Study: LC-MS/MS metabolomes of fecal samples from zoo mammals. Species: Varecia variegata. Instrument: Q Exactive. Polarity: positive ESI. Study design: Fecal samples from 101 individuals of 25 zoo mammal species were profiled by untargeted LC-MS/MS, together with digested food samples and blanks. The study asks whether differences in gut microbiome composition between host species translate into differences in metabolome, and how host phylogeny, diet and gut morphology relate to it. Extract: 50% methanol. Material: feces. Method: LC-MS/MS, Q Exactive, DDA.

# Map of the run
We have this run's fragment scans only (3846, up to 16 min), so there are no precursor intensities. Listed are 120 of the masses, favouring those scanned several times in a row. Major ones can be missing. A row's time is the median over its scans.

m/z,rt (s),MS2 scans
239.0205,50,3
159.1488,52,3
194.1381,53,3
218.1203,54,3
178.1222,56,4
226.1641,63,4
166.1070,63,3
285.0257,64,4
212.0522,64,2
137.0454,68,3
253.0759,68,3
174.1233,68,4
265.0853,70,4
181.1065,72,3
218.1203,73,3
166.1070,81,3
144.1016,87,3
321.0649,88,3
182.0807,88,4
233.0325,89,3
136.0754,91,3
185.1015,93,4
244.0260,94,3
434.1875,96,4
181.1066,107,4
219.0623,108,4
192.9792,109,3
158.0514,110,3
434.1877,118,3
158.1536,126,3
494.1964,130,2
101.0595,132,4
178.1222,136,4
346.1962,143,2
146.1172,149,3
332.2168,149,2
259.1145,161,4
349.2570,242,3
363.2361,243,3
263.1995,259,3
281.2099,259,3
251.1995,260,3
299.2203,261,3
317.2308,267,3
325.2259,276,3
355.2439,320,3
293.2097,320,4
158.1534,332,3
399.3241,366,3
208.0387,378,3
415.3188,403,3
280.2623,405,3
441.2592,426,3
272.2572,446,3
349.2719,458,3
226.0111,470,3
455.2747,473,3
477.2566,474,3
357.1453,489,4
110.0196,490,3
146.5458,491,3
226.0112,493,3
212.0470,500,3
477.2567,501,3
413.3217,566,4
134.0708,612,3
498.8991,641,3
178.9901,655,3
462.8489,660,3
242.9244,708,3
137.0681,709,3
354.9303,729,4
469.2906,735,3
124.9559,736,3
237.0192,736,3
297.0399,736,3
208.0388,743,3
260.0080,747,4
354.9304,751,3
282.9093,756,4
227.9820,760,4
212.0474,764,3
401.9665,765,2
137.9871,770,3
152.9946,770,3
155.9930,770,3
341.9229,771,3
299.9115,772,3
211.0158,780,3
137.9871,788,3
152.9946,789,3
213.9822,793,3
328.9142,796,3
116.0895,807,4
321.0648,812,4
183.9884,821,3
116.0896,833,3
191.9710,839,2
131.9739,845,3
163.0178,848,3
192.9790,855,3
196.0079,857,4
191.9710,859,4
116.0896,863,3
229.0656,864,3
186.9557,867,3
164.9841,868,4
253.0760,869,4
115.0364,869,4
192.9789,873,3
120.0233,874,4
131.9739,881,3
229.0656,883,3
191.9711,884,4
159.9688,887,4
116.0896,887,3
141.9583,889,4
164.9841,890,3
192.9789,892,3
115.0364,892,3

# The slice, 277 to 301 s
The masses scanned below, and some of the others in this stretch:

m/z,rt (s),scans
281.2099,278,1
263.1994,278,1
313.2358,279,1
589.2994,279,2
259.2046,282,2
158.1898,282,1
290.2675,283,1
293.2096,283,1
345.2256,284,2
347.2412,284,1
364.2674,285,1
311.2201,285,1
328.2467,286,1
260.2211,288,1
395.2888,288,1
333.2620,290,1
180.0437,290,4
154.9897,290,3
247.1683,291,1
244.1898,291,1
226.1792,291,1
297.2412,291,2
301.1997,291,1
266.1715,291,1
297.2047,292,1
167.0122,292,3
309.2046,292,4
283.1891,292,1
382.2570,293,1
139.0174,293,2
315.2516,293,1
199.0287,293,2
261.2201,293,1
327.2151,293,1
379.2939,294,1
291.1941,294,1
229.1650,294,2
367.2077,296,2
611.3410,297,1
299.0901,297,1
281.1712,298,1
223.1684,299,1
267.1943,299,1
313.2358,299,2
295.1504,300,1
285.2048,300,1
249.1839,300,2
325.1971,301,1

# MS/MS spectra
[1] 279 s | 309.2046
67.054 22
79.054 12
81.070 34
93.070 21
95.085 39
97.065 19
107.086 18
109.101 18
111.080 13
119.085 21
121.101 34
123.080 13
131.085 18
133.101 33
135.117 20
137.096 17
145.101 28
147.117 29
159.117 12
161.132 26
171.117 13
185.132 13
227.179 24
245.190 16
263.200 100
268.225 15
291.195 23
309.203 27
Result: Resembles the [M+H-2H2O]+ spectrum of FA 18:2;O3 (m/z 293.2111); the precursor differs by +O. Ion formula C18H29O4+. Treat the relationship as a lead only.
Peak formulas, by exact mass: m/z 309.203 precursor | m/z 291.195 C18H27O3+ | m/z 263.200 C17H27O2+ | m/z 245.190 C17H25O+ | m/z 161.132 C12H17+ | m/z 159.117 C12H15+ | m/z 147.117 C11H15+ | m/z 145.101 C11H13+ | m/z 137.096 C9H13O+ | m/z 135.117 C10H15+ | m/z 133.101 C10H13+ | m/z 131.085 C10H11+ | m/z 123.080 C8H11O+ | m/z 121.101 C9H13+ | m/z 119.085 C9H11+ | m/z 111.080 C7H11O+ | m/z 109.101 C8H13+ | m/z 107.086 C8H11+ | m/z 97.065 C6H9O+ | m/z 95.085 C7H11+ | m/z 93.070 C7H9+ | m/z 81.070 C6H9+ | m/z 79.054 C6H7+ | m/z 67.054 C5H7+

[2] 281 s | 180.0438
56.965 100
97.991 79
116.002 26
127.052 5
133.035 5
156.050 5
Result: Reads as calcium adduct ion (CaC6H10N3O+). (p = 0.94)

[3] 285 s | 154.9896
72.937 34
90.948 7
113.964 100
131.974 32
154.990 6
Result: Reads as inorganic or metal-containing ion. (p = 0.80)

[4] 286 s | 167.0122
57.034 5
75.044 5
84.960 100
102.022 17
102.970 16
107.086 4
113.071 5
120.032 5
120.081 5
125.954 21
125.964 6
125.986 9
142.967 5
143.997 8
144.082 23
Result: Reads as calcium adduct ion (CaC5H7N2O2+). (p = 0.60)

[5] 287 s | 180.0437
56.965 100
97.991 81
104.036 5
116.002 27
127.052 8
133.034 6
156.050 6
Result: Reads as calcium adduct ion (CaC6H10N3O+). (p = 0.94)

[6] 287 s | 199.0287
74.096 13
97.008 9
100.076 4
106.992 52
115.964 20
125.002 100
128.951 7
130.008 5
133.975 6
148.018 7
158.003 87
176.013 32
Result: Reads as inorganic or metal-containing ion. This scan alone may not settle the call. (p = 0.78)

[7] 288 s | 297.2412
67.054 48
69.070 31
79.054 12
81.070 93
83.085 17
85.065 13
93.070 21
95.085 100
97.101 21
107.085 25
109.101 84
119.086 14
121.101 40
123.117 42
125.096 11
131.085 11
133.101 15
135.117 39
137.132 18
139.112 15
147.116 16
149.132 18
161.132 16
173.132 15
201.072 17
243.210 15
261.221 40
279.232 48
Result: A weak lead: FA 18:1;O2, C18H34O4, [M+H-H2O]+. (p = 0.55).
Peak formulas, by exact mass: m/z 279.232 C18H31O2+ | m/z 261.221 C18H29O+ | m/z 243.210 C18H27+ | m/z 161.132 C12H17+ | m/z 149.132 C11H17+ | m/z 147.116 C11H15+ | m/z 139.112 C9H15O+ | m/z 137.132 C10H17+ | m/z 135.117 C10H15+ | m/z 133.101 C10H13+ | m/z 131.085 C10H11+ | m/z 125.096 C8H13O+ | m/z 123.117 C9H15+ | m/z 121.101 C9H13+ | m/z 119.086 C9H11+ | m/z 109.101 C8H13+ | m/z 107.085 C8H11+ | m/z 97.101 C7H13+ | m/z 95.085 C7H11+ | m/z 93.070 C7H9+ | m/z 85.065 C5H9O+ | m/z 83.085 C6H11+ | m/z 81.070 C6H9+ | m/z 79.054 C6H7+ | m/z 69.070 C5H9+ | m/z 67.054 C5H7+

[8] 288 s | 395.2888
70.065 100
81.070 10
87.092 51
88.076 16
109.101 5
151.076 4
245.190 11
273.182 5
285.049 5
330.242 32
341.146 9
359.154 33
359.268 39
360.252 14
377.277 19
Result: Likely formula C22H38N2O4 ([M+H]+, ion C22H39N2O4+). (p = 0.81).
Peak formulas, by exact mass: m/z 360.252 C22H34NO3+ | m/z 359.268 C22H35N2O2+ | m/z 330.242 C21H32NO2+ | m/z 245.190 C17H25O+ | m/z 151.076 C9H11O2+ | m/z 109.101 C8H13+ | m/z 88.076 C4H10NO+ | m/z 87.092 C4H11N2+ | m/z 81.070 C6H9+ | m/z 70.065 C4H8N+

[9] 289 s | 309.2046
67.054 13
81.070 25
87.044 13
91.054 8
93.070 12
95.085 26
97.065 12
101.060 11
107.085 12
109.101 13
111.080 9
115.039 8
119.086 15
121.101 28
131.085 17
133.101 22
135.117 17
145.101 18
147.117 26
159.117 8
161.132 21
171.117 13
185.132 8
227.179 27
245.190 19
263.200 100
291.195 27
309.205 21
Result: Best ion formula, uncertain: C18H29O4+. (p = 0.85).
Peak formulas, by exact mass: m/z 309.205 precursor | m/z 291.195 C18H27O3+ | m/z 263.200 C17H27O2+ | m/z 245.190 C17H25O+ | m/z 227.179 C17H23+ | m/z 161.132 C12H17+ | m/z 159.117 C12H15+ | m/z 147.117 C11H15+ | m/z 145.101 C11H13+ | m/z 135.117 C10H15+ | m/z 133.101 C10H13+ | m/z 131.085 C10H11+ | m/z 121.101 C9H13+ | m/z 119.086 C9H11+ | m/z 115.039 C5H7O3+ | m/z 111.080 C7H11O+ | m/z 109.101 C8H13+ | m/z 107.085 C8H11+ | m/z 101.060 C5H9O2+ | m/z 97.065 C6H9O+ | m/z 95.085 C7H11+ | m/z 93.070 C7H9+ | m/z 91.054 C7H7+ | m/z 87.044 C4H7O2+ | m/z 81.070 C6H9+ | m/z 67.054 C5H7+

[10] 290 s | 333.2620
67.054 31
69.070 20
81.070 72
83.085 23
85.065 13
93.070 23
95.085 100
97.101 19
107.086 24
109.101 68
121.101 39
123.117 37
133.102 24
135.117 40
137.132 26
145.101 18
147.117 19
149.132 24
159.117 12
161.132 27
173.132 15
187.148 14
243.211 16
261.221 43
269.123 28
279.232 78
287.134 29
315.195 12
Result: Likely formula C18H36O5 ([M+H]+, ion C18H37O5+). (p = 0.95).
Peak formulas, by exact mass: m/z 279.232 C18H31O2+ | m/z 261.221 C18H29O+ | m/z 243.211 C18H27+ | m/z 173.132 C13H17+ | m/z 161.132 C12H17+ | m/z 159.117 C12H15+ | m/z 149.132 C11H17+ | m/z 147.117 C11H15+ | m/z 145.101 C11H13+ | m/z 137.132 C10H17+ | m/z 135.117 C10H15+ | m/z 133.102 C10H13+ | m/z 123.117 C9H15+ | m/z 121.101 C9H13+ | m/z 109.101 C8H13+ | m/z 107.086 C8H11+ | m/z 97.101 C7H13+ | m/z 95.085 C7H11+ | m/z 93.070 C7H9+ | m/z 85.065 C5H9O+ | m/z 83.085 C6H11+ | m/z 81.070 C6H9+ | m/z 69.070 C5H9+ | m/z 67.054 C5H7+
Chance of each structure for C18H36O5 [M+H]+: CCCCCC(O)C(O)CC(O)CCCCCCCCC(=O)O (in silico), p=5% | 9,10,13-trihydroxystearic acid, CCCCCC(O)CCC(O)C(O)CCCCCCCC(=O)O, p=4% | 9,12,13-trihydroxyoctadecanoic acid, CCCCCC(O)C(O)CCC(O)CCCCCCCC(=O)O (in silico), p=3% | not listed, p=88%

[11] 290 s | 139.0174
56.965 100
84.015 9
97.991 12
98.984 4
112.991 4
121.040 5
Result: Reads as calcium adduct ion (CaC4H7N2O+). (p = 0.92)

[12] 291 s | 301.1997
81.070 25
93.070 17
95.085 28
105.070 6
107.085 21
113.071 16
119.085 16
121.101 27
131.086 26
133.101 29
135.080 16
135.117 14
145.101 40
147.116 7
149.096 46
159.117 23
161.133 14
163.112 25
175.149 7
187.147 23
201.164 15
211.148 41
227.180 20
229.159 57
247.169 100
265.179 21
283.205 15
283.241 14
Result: Likely formula C16H28O5 ([M+H]+, ion C16H29O5+). (p = 0.83).
Peak formulas, by exact mass: m/z 265.179 C16H25O3+ | m/z 247.169 C16H23O2+ | m/z 229.159 C16H21O+ | m/z 211.148 C16H19+ | m/z 201.164 C15H21+ | m/z 187.147 C14H19+ | m/z 175.149 C13H19+ | m/z 163.112 C11H15O+ | m/z 161.133 C12H17+ | m/z 159.117 C12H15+ | m/z 149.096 C10H13O+ | m/z 147.116 C11H15+ | m/z 145.101 C11H13+ | m/z 135.117 C10H15+ | m/z 135.080 C9H11O+ | m/z 133.101 C10H13+ | m/z 131.086 C10H11+ | m/z 121.101 C9H13+ | m/z 119.085 C9H11+ | m/z 107.085 C8H11+ | m/z 105.070 C8H9+ | m/z 95.085 C7H11+ | m/z 93.070 C7H9+ | m/z 81.070 C6H9+

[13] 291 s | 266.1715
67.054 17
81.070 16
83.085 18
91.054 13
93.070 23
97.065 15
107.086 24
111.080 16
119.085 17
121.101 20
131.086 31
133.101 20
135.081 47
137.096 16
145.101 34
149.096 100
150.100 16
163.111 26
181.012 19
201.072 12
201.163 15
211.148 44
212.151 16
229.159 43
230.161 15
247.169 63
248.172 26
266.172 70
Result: Likely formula C13H25NO3 ([M+Na]+, ion C13H25NNaO3+). Another ion of the same compound would help confirm this. (p = 0.80).
Peak formulas, by exact mass: m/z 266.172 precursor | m/z 163.111 C11H15O+ | m/z 149.096 C10H13O+ | m/z 145.101 C11H13+ | m/z 137.096 C9H13O+ | m/z 135.081 C9H11O+ | m/z 133.101 C10H13+ | m/z 131.086 C10H11+ | m/z 121.101 C9H13+ | m/z 119.085 C9H11+ | m/z 111.080 C7H11O+ | m/z 107.086 C8H11+ | m/z 97.065 C6H9O+ | m/z 93.070 C7H9+ | m/z 91.054 C7H7+ | m/z 83.085 C6H11+ | m/z 81.070 C6H9+ | m/z 67.054 C5H7+

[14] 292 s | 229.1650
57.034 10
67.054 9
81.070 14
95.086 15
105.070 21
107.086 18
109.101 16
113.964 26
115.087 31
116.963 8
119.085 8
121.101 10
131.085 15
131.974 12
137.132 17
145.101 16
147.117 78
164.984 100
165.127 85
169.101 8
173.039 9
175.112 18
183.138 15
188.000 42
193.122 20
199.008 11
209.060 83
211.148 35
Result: By mass alone: 115.087 C5H11N2O+. No formula scored well. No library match.

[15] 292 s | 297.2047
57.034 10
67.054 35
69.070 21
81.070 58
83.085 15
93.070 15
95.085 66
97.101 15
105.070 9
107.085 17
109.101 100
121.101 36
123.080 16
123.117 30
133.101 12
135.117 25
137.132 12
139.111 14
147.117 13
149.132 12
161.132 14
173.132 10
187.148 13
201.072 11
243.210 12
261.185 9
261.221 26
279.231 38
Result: The ion is C17H29O4+. (p = 0.96).
Peak formulas, by exact mass: m/z 261.185 C17H25O2+ | m/z 187.148 C14H19+ | m/z 161.132 C12H17+ | m/z 149.132 C11H17+ | m/z 147.117 C11H15+ | m/z 139.111 C9H15O+ | m/z 137.132 C10H17+ | m/z 135.117 C10H15+ | m/z 133.101 C10H13+ | m/z 123.117 C9H15+ | m/z 123.080 C8H11O+ | m/z 121.101 C9H13+ | m/z 109.101 C8H13+ | m/z 107.085 C8H11+ | m/z 105.070 C8H9+ | m/z 97.101 C7H13+ | m/z 95.085 C7H11+ | m/z 93.070 C7H9+ | m/z 83.085 C6H11+ | m/z 81.070 C6H9+ | m/z 69.070 C5H9+ | m/z 67.054 C5H7+ | m/z 57.034 C3H5O+

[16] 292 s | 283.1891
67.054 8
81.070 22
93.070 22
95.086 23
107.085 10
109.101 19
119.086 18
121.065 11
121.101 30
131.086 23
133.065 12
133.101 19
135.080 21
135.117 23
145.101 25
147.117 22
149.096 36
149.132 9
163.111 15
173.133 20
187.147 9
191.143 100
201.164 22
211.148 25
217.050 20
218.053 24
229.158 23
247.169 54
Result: Elutes with scan 12, and together they fit one molecule, C16H28O5, as [M+H]+ there and [M+H-H2O]+ here. That would make the ion C16H27O4+.
Peak formulas, by exact mass: m/z 247.169 C16H23O2+ | m/z 229.158 C16H21O+ | m/z 211.148 C16H19+ | m/z 201.164 C15H21+ | m/z 191.143 C13H19O+ | m/z 187.147 C14H19+ | m/z 173.133 C13H17+ | m/z 163.111 C11H15O+ | m/z 149.132 C11H17+ | m/z 149.096 C10H13O+ | m/z 147.117 C11H15+ | m/z 145.101 C11H13+ | m/z 135.117 C10H15+ | m/z 135.080 C9H11O+ | m/z 133.101 C10H13+ | m/z 133.065 C9H9O+ | m/z 131.086 C10H11+ | m/z 121.101 C9H13+ | m/z 121.065 C8H9O+ | m/z 119.086 C9H11+ | m/z 109.101 C8H13+ | m/z 107.085 C8H11+ | m/z 95.086 C7H11+ | m/z 93.070 C7H9+ | m/z 81.070 C6H9+ | m/z 67.054 C5H7+

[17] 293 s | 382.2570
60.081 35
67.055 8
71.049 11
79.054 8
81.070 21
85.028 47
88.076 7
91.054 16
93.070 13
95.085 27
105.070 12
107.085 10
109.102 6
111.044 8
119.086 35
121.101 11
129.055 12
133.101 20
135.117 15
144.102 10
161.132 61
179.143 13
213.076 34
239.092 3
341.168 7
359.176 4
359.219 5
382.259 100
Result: Lipid: CAR 14:3;O (C21H35NO5, [M+H]+).
Peak formulas, by exact mass: m/z 382.259 precursor | m/z 239.092 C12H15O5+ | m/z 213.076 C10H13O5+ | m/z 179.143 C12H19O+ | m/z 161.132 C12H17+ | m/z 144.102 C7H14NO2+ | m/z 135.117 C10H15+ | m/z 133.101 C10H13+ | m/z 129.055 C6H9O3+ | m/z 121.101 C9H13+ | m/z 119.086 C9H11+ | m/z 111.044 C6H7O2+ | m/z 109.102 C8H13+ | m/z 107.085 C8H11+ | m/z 105.070 C8H9+ | m/z 95.085 C7H11+ | m/z 93.070 C7H9+ | m/z 91.054 C7H7+ | m/z 88.076 C4H10NO+ | m/z 85.028 C4H5O2+ | m/z 81.070 C6H9+ | m/z 79.054 C6H7+ | m/z 71.049 C4H7O+ | m/z 67.055 C5H7+ | m/z 60.081 C3H10N+

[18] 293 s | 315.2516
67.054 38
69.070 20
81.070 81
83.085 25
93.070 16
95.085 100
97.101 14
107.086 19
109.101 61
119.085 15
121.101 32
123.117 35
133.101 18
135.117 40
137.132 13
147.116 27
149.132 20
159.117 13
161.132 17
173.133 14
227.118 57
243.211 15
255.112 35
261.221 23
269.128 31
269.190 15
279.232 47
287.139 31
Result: Appears at about the same time as scan 10, and together they fit one molecule, C18H36O5, as [M+H]+ there and [M+H-H2O]+ here. So this ion is probably C18H35O4+.
Peak formulas, by exact mass: m/z 279.232 C18H31O2+ | m/z 261.221 C18H29O+ | m/z 243.211 C18H27+ | m/z 173.133 C13H17+ | m/z 161.132 C12H17+ | m/z 159.117 C12H15+ | m/z 149.132 C11H17+ | m/z 147.116 C11H15+ | m/z 137.132 C10H17+ | m/z 135.117 C10H15+ | m/z 133.101 C10H13+ | m/z 123.117 C9H15+ | m/z 121.101 C9H13+ | m/z 119.085 C9H11+ | m/z 109.101 C8H13+ | m/z 107.086 C8H11+ | m/z 97.101 C7H13+ | m/z 95.085 C7H11+ | m/z 93.070 C7H9+ | m/z 83.085 C6H11+ | m/z 81.070 C6H9+ | m/z 69.070 C5H9+ | m/z 67.054 C5H7+

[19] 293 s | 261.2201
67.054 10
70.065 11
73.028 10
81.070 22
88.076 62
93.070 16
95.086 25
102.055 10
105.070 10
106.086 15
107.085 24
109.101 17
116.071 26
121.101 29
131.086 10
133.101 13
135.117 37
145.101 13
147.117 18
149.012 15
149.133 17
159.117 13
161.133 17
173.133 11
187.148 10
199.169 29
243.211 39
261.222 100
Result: Mass differences fit H2O to 243.211. By mass alone: 173.133 C13H17+, 161.133 C12H17+, 159.117 C12H15+, 149.133 C11H17+, 147.117 C11H15+, 145.101 C11H13+, 135.117 C10H15+, 133.101 C10H13+, 131.086 C10H11+, 121.101 C9H13+, 109.101 C8H13+, 107.085 C8H11+, 105.070 C8H9+, 95.086 C7H11+, 93.070 C7H9+, 81.070 C6H9+, 67.054 C5H7+. No formula scored well. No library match.

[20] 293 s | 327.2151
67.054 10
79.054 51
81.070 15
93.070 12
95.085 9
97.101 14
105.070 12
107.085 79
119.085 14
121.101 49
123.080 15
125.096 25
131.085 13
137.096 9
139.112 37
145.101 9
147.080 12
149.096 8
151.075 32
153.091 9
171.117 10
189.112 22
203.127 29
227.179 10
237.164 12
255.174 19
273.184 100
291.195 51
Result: The ion is C18H31O5+. (p = 1.00).
Peak formulas, by exact mass: m/z 291.195 C18H27O3+ | m/z 273.184 C18H25O2+ | m/z 255.174 C18H23O+ | m/z 237.164 C18H21+ | m/z 227.179 C17H23+ | m/z 203.127 C10H19O4+ | m/z 189.112 C9H17O4+ | m/z 171.117 C13H15+ | m/z 153.091 C9H13O2+ | m/z 151.075 C9H11O2+ | m/z 149.096 C10H13O+ | m/z 147.080 C10H11O+ | m/z 145.101 C11H13+ | m/z 139.112 C9H15O+ | m/z 137.096 C9H13O+ | m/z 131.085 C10H11+ | m/z 125.096 C8H13O+ | m/z 123.080 C8H11O+ | m/z 121.101 C9H13+ | m/z 119.085 C9H11+ | m/z 107.085 C8H11+ | m/z 105.070 C8H9+ | m/z 97.101 C7H13+ | m/z 95.085 C7H11+ | m/z 93.070 C7H9+ | m/z 81.070 C6H9+ | m/z 79.054 C6H7+ | m/z 67.054 C5H7+

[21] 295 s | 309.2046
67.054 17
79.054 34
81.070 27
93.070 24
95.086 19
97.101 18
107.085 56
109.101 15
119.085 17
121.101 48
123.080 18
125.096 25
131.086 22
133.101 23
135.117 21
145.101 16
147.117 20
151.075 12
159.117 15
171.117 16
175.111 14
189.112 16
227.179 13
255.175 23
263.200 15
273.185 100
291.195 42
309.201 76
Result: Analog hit: FA 18:2;O3 | [M+H-H2O]+ | delta -2.0157 | -H2. That gives C18H29O4+. The formula is firmer than the structure.
Peak formulas, by exact mass: m/z 291.195 C18H27O3+ | m/z 273.185 C18H25O2+ | m/z 227.179 C17H23+ | m/z 175.111 C12H15O+ | m/z 159.117 C12H15+ | m/z 147.117 C11H15+ | m/z 145.101 C11H13+ | m/z 135.117 C10H15+ | m/z 133.101 C10H13+ | m/z 131.086 C10H11+ | m/z 125.096 C8H13O+ | m/z 123.080 C8H11O+ | m/z 121.101 C9H13+ | m/z 119.085 C9H11+ | m/z 109.101 C8H13+ | m/z 107.085 C8H11+ | m/z 97.101 C7H13+ | m/z 95.086 C7H11+ | m/z 93.070 C7H9+ | m/z 81.070 C6H9+ | m/z 79.054 C6H7+ | m/z 67.054 C5H7+

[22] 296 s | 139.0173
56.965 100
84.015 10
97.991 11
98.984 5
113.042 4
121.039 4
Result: Reads as calcium adduct ion (CaC4H7N2O+). (p = 0.92)

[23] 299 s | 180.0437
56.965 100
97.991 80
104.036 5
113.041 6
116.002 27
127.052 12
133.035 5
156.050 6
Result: Reads as calcium adduct ion (CaC6H10N3O+). (p = 0.94)

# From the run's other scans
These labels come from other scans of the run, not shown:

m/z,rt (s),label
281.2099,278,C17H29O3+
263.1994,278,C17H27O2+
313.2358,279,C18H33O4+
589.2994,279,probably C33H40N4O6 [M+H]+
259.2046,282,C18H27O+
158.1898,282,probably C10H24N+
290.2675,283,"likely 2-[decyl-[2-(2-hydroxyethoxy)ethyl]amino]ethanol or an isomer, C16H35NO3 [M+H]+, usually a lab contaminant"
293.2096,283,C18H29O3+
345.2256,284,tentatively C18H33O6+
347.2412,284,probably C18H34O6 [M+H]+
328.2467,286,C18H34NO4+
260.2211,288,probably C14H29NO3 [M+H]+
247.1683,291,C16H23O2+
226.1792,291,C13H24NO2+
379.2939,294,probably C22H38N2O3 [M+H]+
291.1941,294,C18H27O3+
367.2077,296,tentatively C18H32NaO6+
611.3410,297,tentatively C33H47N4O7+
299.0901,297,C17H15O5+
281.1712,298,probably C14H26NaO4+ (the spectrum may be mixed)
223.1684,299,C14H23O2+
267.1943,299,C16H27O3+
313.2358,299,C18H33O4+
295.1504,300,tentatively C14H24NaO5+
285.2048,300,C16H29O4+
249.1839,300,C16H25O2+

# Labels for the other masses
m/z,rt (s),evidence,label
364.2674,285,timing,probably [M+NH4]+ of the molecule that gives 347.2412 (C18H34O6)
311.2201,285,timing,probably [M+H-2H2O]+ of the molecule that gives 347.2412 (C18H34O6)
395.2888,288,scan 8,probably C22H38N2O4 [M+H]+
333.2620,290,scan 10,probably C18H36O5 [M+H]+
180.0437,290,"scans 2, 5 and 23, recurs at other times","probably a calcium adduct ion (perhaps background, or a peak's tail)"
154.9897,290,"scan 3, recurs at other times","probably an inorganic or metal-containing ion (perhaps background, or a peak's tail)"
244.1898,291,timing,probably [M+H]+ of the molecule that gives 266.1715 (C13H25NO3)
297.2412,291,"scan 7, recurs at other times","tentatively FA 18:1;O2, C18H34O4 [M+H-H2O]+ (perhaps background, or a peak's tail)"
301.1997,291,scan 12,probably C16H28O5 [M+H]+
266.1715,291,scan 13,probably C13H25NO3 [M+Na]+
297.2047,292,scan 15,C17H29O4+
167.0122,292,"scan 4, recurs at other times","probably a calcium adduct ion (perhaps background, or a peak's tail)"
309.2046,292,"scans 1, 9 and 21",C18H29O4+
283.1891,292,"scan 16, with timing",probably [M+H-H2O]+ of the molecule that gives 301.1997 (C16H28O5)
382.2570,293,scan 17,"CAR 14:3;O, C21H35NO5 [M+H]+"
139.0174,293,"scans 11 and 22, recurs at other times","probably a calcium adduct ion (perhaps background, or a peak's tail)"
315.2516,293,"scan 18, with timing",probably [M+H-H2O]+ of the molecule that gives 333.2620 (C18H36O5)
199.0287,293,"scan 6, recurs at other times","probably an inorganic or metal-containing ion (perhaps background, or a peak's tail)"
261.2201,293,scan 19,unknown
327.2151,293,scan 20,C18H31O5+
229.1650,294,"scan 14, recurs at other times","unknown (perhaps background, or a peak's tail)"
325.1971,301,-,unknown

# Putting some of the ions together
- At 284 s, 3 masses probably come from one molecule, C18H34O6: 347.2412 [M+H]+, 364.2674 [M+NH4]+ and 311.2201 [M+H-2H2O]+.
- At 290 s, 2 masses probably come from one molecule, C18H36O5: 333.2620 [M+H]+ and 315.2516 [M+H-H2O]+.
- At 291 s, 2 masses probably come from one molecule, C16H28O5: 301.1997 [M+H]+ and 283.1891 [M+H-H2O]+.
- At 291 s, 2 masses probably come from one molecule, C13H25NO3: 266.1715 [M+Na]+ and 244.1898 [M+H]+.